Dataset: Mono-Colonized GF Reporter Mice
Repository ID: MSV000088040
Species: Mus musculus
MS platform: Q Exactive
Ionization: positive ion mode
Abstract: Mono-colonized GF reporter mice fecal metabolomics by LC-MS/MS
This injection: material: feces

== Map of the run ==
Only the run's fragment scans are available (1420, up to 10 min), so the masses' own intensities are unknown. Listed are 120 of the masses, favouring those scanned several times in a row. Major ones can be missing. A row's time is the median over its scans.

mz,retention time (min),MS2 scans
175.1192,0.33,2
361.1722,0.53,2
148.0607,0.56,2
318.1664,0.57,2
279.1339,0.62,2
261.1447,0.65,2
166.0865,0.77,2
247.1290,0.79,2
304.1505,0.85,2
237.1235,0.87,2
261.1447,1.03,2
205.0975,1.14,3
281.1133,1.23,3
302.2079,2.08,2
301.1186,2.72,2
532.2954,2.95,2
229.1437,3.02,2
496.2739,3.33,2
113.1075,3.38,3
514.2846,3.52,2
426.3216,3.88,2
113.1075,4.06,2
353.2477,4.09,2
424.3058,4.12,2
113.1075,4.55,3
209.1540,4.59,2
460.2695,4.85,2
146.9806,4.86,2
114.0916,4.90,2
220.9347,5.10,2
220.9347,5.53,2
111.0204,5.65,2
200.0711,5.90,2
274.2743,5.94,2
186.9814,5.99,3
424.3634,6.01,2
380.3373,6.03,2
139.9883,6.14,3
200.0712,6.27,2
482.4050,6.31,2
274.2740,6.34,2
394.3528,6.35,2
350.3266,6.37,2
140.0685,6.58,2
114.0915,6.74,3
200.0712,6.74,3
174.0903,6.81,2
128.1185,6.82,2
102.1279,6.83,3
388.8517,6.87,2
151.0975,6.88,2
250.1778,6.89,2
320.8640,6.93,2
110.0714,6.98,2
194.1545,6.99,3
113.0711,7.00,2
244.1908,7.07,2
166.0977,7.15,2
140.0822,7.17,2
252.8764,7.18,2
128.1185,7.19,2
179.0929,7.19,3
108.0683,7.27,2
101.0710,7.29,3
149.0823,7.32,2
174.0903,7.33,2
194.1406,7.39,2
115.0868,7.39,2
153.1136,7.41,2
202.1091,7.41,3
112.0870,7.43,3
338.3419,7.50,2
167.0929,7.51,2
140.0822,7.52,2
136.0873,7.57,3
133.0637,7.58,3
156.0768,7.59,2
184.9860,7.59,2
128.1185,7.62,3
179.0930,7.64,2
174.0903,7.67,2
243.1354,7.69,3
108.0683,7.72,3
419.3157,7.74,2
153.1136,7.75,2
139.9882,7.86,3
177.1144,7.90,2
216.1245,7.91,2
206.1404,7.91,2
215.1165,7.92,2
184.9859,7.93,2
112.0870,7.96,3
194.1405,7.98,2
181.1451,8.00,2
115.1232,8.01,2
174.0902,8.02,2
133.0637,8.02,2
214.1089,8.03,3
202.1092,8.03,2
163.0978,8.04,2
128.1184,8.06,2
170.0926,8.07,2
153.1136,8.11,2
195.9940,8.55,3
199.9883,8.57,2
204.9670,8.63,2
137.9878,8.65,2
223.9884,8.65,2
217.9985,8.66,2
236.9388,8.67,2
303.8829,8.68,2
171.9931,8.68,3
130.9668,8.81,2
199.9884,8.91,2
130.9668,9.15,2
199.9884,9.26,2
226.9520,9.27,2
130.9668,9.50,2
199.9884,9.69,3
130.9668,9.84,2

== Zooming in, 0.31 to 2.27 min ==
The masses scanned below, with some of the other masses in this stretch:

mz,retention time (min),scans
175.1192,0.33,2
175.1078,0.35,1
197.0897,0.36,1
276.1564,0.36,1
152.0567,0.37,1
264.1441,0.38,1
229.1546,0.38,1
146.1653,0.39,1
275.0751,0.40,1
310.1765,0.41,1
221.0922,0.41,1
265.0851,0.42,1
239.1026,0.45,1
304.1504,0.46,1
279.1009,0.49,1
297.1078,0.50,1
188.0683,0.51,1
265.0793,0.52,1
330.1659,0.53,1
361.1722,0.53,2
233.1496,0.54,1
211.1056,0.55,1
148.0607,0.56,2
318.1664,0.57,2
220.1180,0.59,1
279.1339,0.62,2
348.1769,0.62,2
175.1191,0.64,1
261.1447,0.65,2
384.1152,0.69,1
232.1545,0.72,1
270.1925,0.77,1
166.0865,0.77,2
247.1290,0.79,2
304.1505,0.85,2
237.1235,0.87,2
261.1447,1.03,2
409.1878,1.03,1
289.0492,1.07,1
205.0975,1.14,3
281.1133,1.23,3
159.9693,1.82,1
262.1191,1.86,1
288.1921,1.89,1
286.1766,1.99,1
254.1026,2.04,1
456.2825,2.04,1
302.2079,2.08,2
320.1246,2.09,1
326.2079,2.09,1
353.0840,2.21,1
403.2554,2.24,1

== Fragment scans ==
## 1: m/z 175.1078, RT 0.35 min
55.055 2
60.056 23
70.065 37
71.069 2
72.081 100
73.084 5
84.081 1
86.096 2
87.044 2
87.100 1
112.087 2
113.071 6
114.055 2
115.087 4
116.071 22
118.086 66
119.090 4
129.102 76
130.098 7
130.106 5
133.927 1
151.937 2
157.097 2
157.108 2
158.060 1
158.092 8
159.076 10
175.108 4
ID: Putatively Gly-Val (C7H14N2O3, [M+H]+): CC(C)C(NC(=O)CN)C(=O)O. Belongs to Carboxylic acids and derivatives.
Peak formulas, by exact mass:
175.108 C7H15N2O3+ precursor
159.076 C6H11N2O3+
157.097 C7H13N2O2+
129.102 C6H13N2O+
118.086 C5H12NO2+
116.071 C5H10NO2+
115.087 C5H11N2O+
114.055 C5H8NO2+
113.071 C5H9N2O+
87.044 C4H7O2+
86.096 C5H12N+
84.081 C5H10N+
72.081 C4H10N+ valine immonium
70.065 C4H8N+
55.055 C4H7+

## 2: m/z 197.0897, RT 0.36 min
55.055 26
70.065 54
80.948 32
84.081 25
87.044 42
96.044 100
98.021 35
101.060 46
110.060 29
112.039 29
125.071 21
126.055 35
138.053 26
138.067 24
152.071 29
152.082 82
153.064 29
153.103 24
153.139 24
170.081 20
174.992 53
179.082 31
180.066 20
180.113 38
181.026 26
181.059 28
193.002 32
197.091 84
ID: Appears at about the same time as scan 1, and together they fit one molecule, C7H14N2O3, as [M+H]+ there and [M+Na]+ here. [M+Na]+ of C7H14N2O3; probably Gly-Val, CC(C)C(NC(=O)CN)C(=O)O or a near isomer. (p = 0.80). Likely class: Carboxylic acids and derivatives. This ion alone may not settle the call.
Peak formulas, by exact mass:
197.091 C7H14N2NaO3+ precursor
181.059 C6H10N2NaO3+
153.064 C5H10N2NaO2+
138.053 C5H9NNaO2+
126.055 C6H8NO2+
125.071 C6H9N2O+
112.039 C5H6NO2+
110.060 C6H8NO+
101.060 C5H9O2+
98.021 C2H5NNaO2+
96.044 C5H6NO+
87.044 C4H7O2+
84.081 C5H10N+
70.065 C4H8N+
55.055 C4H7+

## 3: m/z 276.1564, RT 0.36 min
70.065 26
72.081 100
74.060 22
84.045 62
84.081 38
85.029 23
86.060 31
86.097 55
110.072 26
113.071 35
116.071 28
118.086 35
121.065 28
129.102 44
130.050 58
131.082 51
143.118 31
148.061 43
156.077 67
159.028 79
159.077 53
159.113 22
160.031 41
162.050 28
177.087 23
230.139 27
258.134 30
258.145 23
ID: Fragments with one fitting formula: 159.113 C7H15N2O2+, 159.077 C6H11N2O3+, 156.077 C6H10N3O2+, 148.061 C5H10NO4+, 143.118 C7H15N2O+, 131.082 C5H11N2O2+, 130.050 C5H8NO3+, 129.102 C6H13N2O+, 121.065 C8H9O+, 118.086 C5H12NO2+, 116.071 C5H10NO2+, 113.071 C5H9N2O+, 110.072 C5H8N3+, 86.097 C5H12N+, 86.060 C4H8NO+, 85.029 C4H5O2+, 84.081 C5H10N+, 84.045 C4H6NO+, 74.060 C3H8NO+, 72.081 C4H10N+, 70.065 C4H8N+. Possible markers: 110.072 (histidine immonium), 86.097 (leucine or isoleucine immonium), 84.081 (lysine or pipecolate immonium). No formula scored well. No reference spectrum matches.

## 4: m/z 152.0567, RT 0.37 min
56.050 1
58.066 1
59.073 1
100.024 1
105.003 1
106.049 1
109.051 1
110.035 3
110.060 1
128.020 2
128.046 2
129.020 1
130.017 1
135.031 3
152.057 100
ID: Ion formula C5H6N5O+; adduct and structure open.

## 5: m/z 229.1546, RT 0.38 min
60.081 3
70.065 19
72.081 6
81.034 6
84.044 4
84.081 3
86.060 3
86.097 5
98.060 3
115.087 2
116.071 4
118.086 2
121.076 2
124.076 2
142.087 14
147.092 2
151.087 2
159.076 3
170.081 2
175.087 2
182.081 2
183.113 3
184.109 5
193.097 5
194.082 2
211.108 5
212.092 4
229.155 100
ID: Likely formula C11H20N2O3 ([M+H]+, ion C11H21N2O3+). A better scan would help confirm this. (p = 0.72).
Peak formulas, by exact mass:
229.155 C11H21N2O3+ precursor
183.113 C9H15N2O2+
170.081 C8H12NO3+
159.076 C6H11N2O3+
151.087 C8H11N2O+
147.092 C9H11N2+
142.087 C7H12NO2+
124.076 C7H10NO+
121.076 C7H9N2+
118.086 C5H12NO2+
116.071 C5H10NO2+
115.087 C5H11N2O+
98.060 C5H8NO+
86.097 C5H12N+
86.060 C4H8NO+
84.081 C5H10N+
84.044 C4H6NO+
81.034 C5H5O+
72.081 C4H10N+
70.065 C4H8N+
60.081 C3H10N+

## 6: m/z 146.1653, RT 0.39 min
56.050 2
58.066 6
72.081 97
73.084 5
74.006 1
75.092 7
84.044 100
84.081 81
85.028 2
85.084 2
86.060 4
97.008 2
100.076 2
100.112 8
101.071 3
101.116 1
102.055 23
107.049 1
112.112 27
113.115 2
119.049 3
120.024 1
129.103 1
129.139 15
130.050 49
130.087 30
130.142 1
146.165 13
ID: Ion formula C7H20N3+; adduct and structure open. Much of the strong signal is not assigned to this ion.

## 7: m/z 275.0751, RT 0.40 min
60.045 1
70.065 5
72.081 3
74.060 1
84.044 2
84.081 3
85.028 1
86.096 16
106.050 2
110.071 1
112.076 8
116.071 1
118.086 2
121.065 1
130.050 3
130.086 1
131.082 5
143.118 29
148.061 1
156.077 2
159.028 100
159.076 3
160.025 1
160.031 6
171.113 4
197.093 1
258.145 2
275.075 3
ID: [M+Na]+ of C10H12N4O4, probably Deoxyinosine, O=c1[nH]cnc2c1ncn2C1CC(O)C(CO)O1. (p = 0.75).
Peak formulas, by exact mass:
275.075 C10H12N4NaO4+ precursor
159.028 C5H4N4NaO+
112.076 C6H10NO+
70.065 C4H8N+
Ranked candidates for C10H12N4O4 [M+Na]+:
Deoxyinosine, O=c1[nH]cnc2c1ncn2C1CC(O)C(CO)O1 (75%)
none of these (25%)

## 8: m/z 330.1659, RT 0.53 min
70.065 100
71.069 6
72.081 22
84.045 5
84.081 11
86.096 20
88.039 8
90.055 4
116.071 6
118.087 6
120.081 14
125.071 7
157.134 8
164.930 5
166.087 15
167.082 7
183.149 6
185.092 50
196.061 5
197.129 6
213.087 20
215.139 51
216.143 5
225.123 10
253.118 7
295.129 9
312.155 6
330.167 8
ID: [M+H]+ of C14H23N3O6; a weak lead is Asp-Pro-Val, CC(C)C(NC(=O)C1CCCN1C(=O)C(N)CC(=O)O)C(=O)O or something close to it. (p = 0.65).
Peak formulas, by exact mass:
330.167 C14H24N3O6+ precursor
312.155 C14H22N3O5+
295.129 C14H19N2O5+
253.118 C12H17N2O4+
225.123 C11H17N2O3+
215.139 C10H19N2O3+
213.087 C9H13N2O4+
197.129 C10H17N2O2+
196.061 C9H10NO4+
185.092 C8H13N2O3+
183.149 C10H19N2O+
167.082 C8H11N2O2+
166.087 C9H12NO2+
157.134 C8H17N2O+
125.071 C6H9N2O+
120.081 C8H10N+
118.087 C5H12NO2+
116.071 C5H10NO2+
90.055 C3H8NO2+
88.039 C3H6NO2+
86.096 C5H12N+
84.081 C5H10N+
84.045 C4H6NO+
72.081 C4H10N+
70.065 C4H8N+

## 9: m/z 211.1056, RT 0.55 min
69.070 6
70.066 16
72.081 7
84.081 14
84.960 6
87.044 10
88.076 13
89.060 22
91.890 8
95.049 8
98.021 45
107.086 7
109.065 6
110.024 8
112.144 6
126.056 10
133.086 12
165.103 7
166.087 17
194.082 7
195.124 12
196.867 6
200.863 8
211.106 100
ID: Likely formula C8H16N2O3 ([M+Na]+, ion C8H16N2NaO3+). (p = 0.88). Likely class: Carboxylic acids and derivatives. This ion alone may not settle the call.
Peak formulas, by exact mass:
211.106 C8H16N2NaO3+ precursor
133.086 C6H13O3+
126.056 C6H8NO2+
110.024 C5H4NO2+
109.065 C7H9O+
107.086 C8H11+
98.021 C2H5NNaO2+
95.049 C6H7O+
89.060 C4H9O2+
88.076 C4H10NO+
87.044 C4H7O2+
84.081 C5H10N+
72.081 C4H10N+
70.066 C4H8N+
69.070 C5H9+

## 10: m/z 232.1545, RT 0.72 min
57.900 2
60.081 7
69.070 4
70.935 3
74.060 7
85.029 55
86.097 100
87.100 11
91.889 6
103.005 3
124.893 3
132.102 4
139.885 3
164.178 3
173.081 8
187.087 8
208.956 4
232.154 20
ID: Level 3: CAR 4:0 | C11H21NO4 | [M+H]+.
Peak formulas, by exact mass:
232.154 C11H22NO4+ precursor
173.081 C8H13O4+
132.102 C6H14NO2+
86.097 C5H12N+
85.029 C4H5O2+
74.060 C3H8NO+
60.081 C3H10N+

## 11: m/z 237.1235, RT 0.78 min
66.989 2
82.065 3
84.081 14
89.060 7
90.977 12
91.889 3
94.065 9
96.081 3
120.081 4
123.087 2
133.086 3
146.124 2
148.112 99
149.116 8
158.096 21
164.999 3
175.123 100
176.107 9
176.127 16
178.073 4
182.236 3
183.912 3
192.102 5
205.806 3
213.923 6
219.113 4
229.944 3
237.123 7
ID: Ion formula C12H17N2O3+; adduct and structure open. (p = 0.98).
Peak formulas, by exact mass:
237.123 C12H17N2O3+ precursor
192.102 C11H14NO2+
176.107 C11H14NO+
175.123 C11H15N2+
158.096 C11H12N+
148.112 C10H14N+
94.065 C6H8N+
84.081 C5H10N+
Ranked candidates for C12H18N2O4 [M+H-H2O]+:
pyrraline, NC(CCCCn1c(C=O)ccc1CO)C(=O)O (15%)
none of these (85%)

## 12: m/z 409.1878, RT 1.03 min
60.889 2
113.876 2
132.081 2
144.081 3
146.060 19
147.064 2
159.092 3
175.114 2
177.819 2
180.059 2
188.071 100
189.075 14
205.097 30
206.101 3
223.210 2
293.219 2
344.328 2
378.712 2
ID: Ion formula C22H25N4O4+; adduct and structure open. (p = 0.99). Likely class: Indoles and derivatives.
Peak formulas, by exact mass:
205.097 C11H13N2O2+
188.071 C11H10NO2+
146.060 C9H8NO+

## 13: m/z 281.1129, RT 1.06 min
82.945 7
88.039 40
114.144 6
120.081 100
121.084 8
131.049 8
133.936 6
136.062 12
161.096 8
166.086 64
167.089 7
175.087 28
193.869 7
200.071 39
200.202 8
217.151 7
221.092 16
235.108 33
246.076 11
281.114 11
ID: [M+H]+ of Asp-Phe (C13H16N2O5); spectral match. NC(CC(=O)O)C(=O)NC(Cc1ccccc1)C(=O)O.
Peak formulas, by exact mass:
281.114 C13H17N2O5+ precursor
246.076 C13H12NO4+
235.108 C12H15N2O3+
221.092 C11H13N2O3+
200.071 C12H10NO2+
175.087 C10H11N2O+
166.086 C9H12NO2+
131.049 C9H7O+
120.081 C8H10N+ phenylalanine immonium
88.039 C3H6NO2+

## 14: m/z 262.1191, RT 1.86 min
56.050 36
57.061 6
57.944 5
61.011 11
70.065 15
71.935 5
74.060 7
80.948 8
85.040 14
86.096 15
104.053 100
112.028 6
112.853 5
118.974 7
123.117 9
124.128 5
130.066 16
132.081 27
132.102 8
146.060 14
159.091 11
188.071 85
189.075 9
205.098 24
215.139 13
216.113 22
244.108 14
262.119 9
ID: Ion formula C13H16N3O3+; adduct and structure open. (p = 0.99).
Peak formulas, by exact mass:
262.119 C13H16N3O3+ precursor
244.108 C13H14N3O2+
216.113 C12H14N3O+
205.098 C11H13N2O2+
188.071 C11H10NO2+
159.091 C10H11N2+
146.060 C9H8NO+
132.081 C9H10N+
130.066 C9H8N+
86.096 C5H12N+
85.040 C3H5N2O+
74.060 C3H8NO+
70.065 C4H8N+
56.050 C3H6N+

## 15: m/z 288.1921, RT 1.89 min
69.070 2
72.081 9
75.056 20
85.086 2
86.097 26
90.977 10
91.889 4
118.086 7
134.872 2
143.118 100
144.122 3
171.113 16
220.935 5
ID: Likely formula C13H25N3O4 ([M+H]+, ion C13H26N3O4+). (p = 0.97).
Peak formulas, by exact mass:
171.113 C8H15N2O2+
143.118 C7H15N2O+
118.086 C5H12NO2+
86.097 C5H12N+
75.056 C2H7N2O+
72.081 C4H10N+
Ranked candidates for C13H25N3O4 [M+H]+:
Gly-Ile-Val, CCC(C)C(NC(=O)CN)C(=O)NC(C(=O)O)C(C)C (23%)
Gly-Leu-Val, CC(C)CC(NC(=O)CN)C(=O)NC(C(=O)O)C(C)C (7%)
none of these (70%)

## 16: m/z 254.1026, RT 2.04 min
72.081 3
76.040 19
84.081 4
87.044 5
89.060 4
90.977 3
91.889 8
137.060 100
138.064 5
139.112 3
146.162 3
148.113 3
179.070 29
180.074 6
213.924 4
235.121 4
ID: Likely formula C12H15NO5 ([M+H]+, ion C12H16NO5+). (p = 0.95).
Peak formulas, by exact mass:
179.070 C10H11O3+
137.060 C8H9O2+
89.060 C4H9O2+
87.044 C4H7O2+
84.081 C5H10N+
76.040 C2H6NO2+
Ranked candidates for C12H15NO5 [M+H]+:
2-[3-(4-hydroxy-3-methoxyphenyl)propanoylamino]acetic acid, COc1cc(CCC(=O)NCC(=O)O)ccc1O (in silico) (15%)
none of these (85%)

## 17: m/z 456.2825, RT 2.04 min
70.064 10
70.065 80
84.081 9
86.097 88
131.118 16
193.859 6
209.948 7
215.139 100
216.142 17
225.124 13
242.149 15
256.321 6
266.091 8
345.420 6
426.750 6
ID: Best ion formula, uncertain: C21H38N5O6+. (p = 0.76).
Peak formulas, by exact mass:
242.149 C11H20N3O3+
225.124 C11H17N2O3+
215.139 C10H19N2O3+
131.118 C6H15N2O+
86.097 C5H12N+
84.081 C5H10N+
70.065 C4H8N+

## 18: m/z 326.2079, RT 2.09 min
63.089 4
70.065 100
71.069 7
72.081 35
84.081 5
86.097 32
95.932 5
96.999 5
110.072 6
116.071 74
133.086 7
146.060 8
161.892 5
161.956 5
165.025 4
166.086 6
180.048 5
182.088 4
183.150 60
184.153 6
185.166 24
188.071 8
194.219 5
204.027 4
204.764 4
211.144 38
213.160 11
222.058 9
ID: Likely formula C16H27N3O4 ([M+H]+, ion C16H28N3O4+). (p = 0.94). Likely class: Carboxylic acids and derivatives.
Peak formulas, by exact mass:
213.160 C11H21N2O2+
211.144 C11H19N2O2+
185.166 C10H21N2O+
183.150 C10H19N2O+
166.086 C9H12NO2+
146.060 C9H8NO+
116.071 C5H10NO2+
110.072 C5H8N3+
86.097 C5H12N+
84.081 C5H10N+
72.081 C4H10N+
70.065 C4H8N+
Ranked candidates for C16H27N3O4 [M+H]+:
Pro-Leu-Pro, CC(C)CC(NC(=O)C1CCCN1)C(=O)N1CCCC1C(=O)O (21%)
Pro-Ile-Pro, CCC(C)C(NC(=O)C1CCCN1)C(=O)N1CCCC1C(=O)O (18%)
none of these (61%)

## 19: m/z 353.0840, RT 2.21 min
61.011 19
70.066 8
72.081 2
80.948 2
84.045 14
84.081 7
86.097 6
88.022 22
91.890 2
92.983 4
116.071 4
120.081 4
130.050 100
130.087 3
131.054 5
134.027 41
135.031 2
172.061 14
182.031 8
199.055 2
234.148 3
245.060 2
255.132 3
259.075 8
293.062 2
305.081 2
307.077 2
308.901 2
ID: Likely formula C12H20N2O6S2 ([M+H]+, ion C12H21N2O6S2+). (p = 0.98).
Peak formulas, by exact mass:
259.075 C10H15N2O4S+
182.031 C5H12NO2S2+
172.061 C7H10NO4+
134.027 C4H8NO2S+
130.050 C5H8NO3+
116.071 C5H10NO2+
88.022 C3H6NS+
86.097 C5H12N+
84.081 C5H10N+
84.045 C4H6NO+
70.066 C4H8N+
61.011 C2H5S+
Ranked candidates for C12H20N2O6S2 [M+H]+:
CSCSCC(NC(=O)CCC(NC(C)=O)C(=O)O)C(=O)O (in silico) (17%)
none of these (83%)

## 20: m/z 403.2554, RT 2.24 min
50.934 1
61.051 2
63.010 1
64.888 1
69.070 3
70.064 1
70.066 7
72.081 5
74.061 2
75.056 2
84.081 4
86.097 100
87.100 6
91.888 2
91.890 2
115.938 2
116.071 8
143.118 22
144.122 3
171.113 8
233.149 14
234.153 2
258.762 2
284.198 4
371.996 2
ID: Likely formula C18H34N4O6 ([M+H]+, ion C18H35N4O6+). (p = 0.96).
Peak formulas, by exact mass:
233.149 C10H21N2O4+
171.113 C8H15N2O2+
143.118 C7H15N2O+
116.071 C5H10NO2+
86.097 C5H12N+
72.081 C4H10N+
70.066 C4H8N+

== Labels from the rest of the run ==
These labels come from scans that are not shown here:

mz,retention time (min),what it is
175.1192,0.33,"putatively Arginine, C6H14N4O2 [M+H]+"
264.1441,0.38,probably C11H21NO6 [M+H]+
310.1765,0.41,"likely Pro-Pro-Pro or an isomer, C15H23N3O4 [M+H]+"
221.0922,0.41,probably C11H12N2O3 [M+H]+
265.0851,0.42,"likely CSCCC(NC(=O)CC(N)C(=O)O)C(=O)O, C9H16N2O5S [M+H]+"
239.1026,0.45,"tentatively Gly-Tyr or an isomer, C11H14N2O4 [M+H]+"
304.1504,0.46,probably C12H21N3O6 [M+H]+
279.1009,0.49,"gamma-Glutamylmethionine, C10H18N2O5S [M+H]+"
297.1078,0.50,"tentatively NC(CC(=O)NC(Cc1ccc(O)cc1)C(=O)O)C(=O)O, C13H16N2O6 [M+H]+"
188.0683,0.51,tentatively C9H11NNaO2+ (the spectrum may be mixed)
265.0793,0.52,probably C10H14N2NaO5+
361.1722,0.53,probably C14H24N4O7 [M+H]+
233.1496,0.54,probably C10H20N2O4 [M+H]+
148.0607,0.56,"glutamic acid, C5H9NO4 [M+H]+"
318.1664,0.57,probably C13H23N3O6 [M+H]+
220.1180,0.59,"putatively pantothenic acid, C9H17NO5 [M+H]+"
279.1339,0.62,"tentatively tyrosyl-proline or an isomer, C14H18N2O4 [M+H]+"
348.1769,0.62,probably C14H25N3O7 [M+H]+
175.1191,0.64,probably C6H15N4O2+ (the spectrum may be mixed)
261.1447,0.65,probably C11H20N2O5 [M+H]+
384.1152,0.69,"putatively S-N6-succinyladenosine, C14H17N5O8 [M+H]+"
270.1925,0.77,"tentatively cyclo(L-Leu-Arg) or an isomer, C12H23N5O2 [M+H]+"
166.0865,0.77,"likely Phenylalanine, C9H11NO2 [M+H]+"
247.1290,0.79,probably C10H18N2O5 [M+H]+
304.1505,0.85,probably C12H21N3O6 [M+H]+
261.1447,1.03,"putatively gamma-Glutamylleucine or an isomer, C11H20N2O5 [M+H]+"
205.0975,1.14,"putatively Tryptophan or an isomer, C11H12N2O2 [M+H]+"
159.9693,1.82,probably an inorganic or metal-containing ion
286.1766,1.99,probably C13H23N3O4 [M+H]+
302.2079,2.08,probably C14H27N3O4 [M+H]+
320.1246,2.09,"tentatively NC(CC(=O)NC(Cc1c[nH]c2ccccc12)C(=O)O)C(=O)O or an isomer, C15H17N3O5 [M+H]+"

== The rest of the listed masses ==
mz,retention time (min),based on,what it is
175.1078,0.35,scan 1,"putatively Gly-Val, C7H14N2O3 [M+H]+"
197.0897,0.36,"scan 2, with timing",probably [M+Na]+ of the molecule that gives 175.1078 (putatively Gly-Val)
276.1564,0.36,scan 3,no label
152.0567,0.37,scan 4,probably C5H6N5O+
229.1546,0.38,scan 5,probably C11H20N2O3 [M+H]+
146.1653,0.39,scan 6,probably C7H20N3+ (the spectrum may be mixed)
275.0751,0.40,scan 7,"likely Deoxyinosine, C10H12N4O4 [M+Na]+"
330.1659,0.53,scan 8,"tentatively Asp-Pro-Val or an isomer, C14H23N3O6 [M+H]+"
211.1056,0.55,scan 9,probably C8H16N2O3 [M+Na]+
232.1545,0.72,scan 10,"CAR 4:0, C11H21NO4 [M+H]+"
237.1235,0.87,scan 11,C12H17N2O3+
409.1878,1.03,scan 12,C22H25N4O4+
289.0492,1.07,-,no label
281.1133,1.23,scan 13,"putatively Asp-Phe, C13H16N2O5 [M+H]+"
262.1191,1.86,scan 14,C13H16N3O3+
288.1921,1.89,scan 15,probably C13H25N3O4 [M+H]+
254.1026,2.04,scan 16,probably C12H15NO5 [M+H]+
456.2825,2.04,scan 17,tentatively C21H38N5O6+
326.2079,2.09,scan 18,probably C16H27N3O4 [M+H]+
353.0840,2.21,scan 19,probably C12H20N2O6S2 [M+H]+
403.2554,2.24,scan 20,probably C18H34N4O6 [M+H]+

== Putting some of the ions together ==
- At 0.35 min, 2 masses probably come from one molecule, putatively Gly-Val (C7H14N2O3): 175.1078 [M+H]+ and 197.0897 [M+Na]+.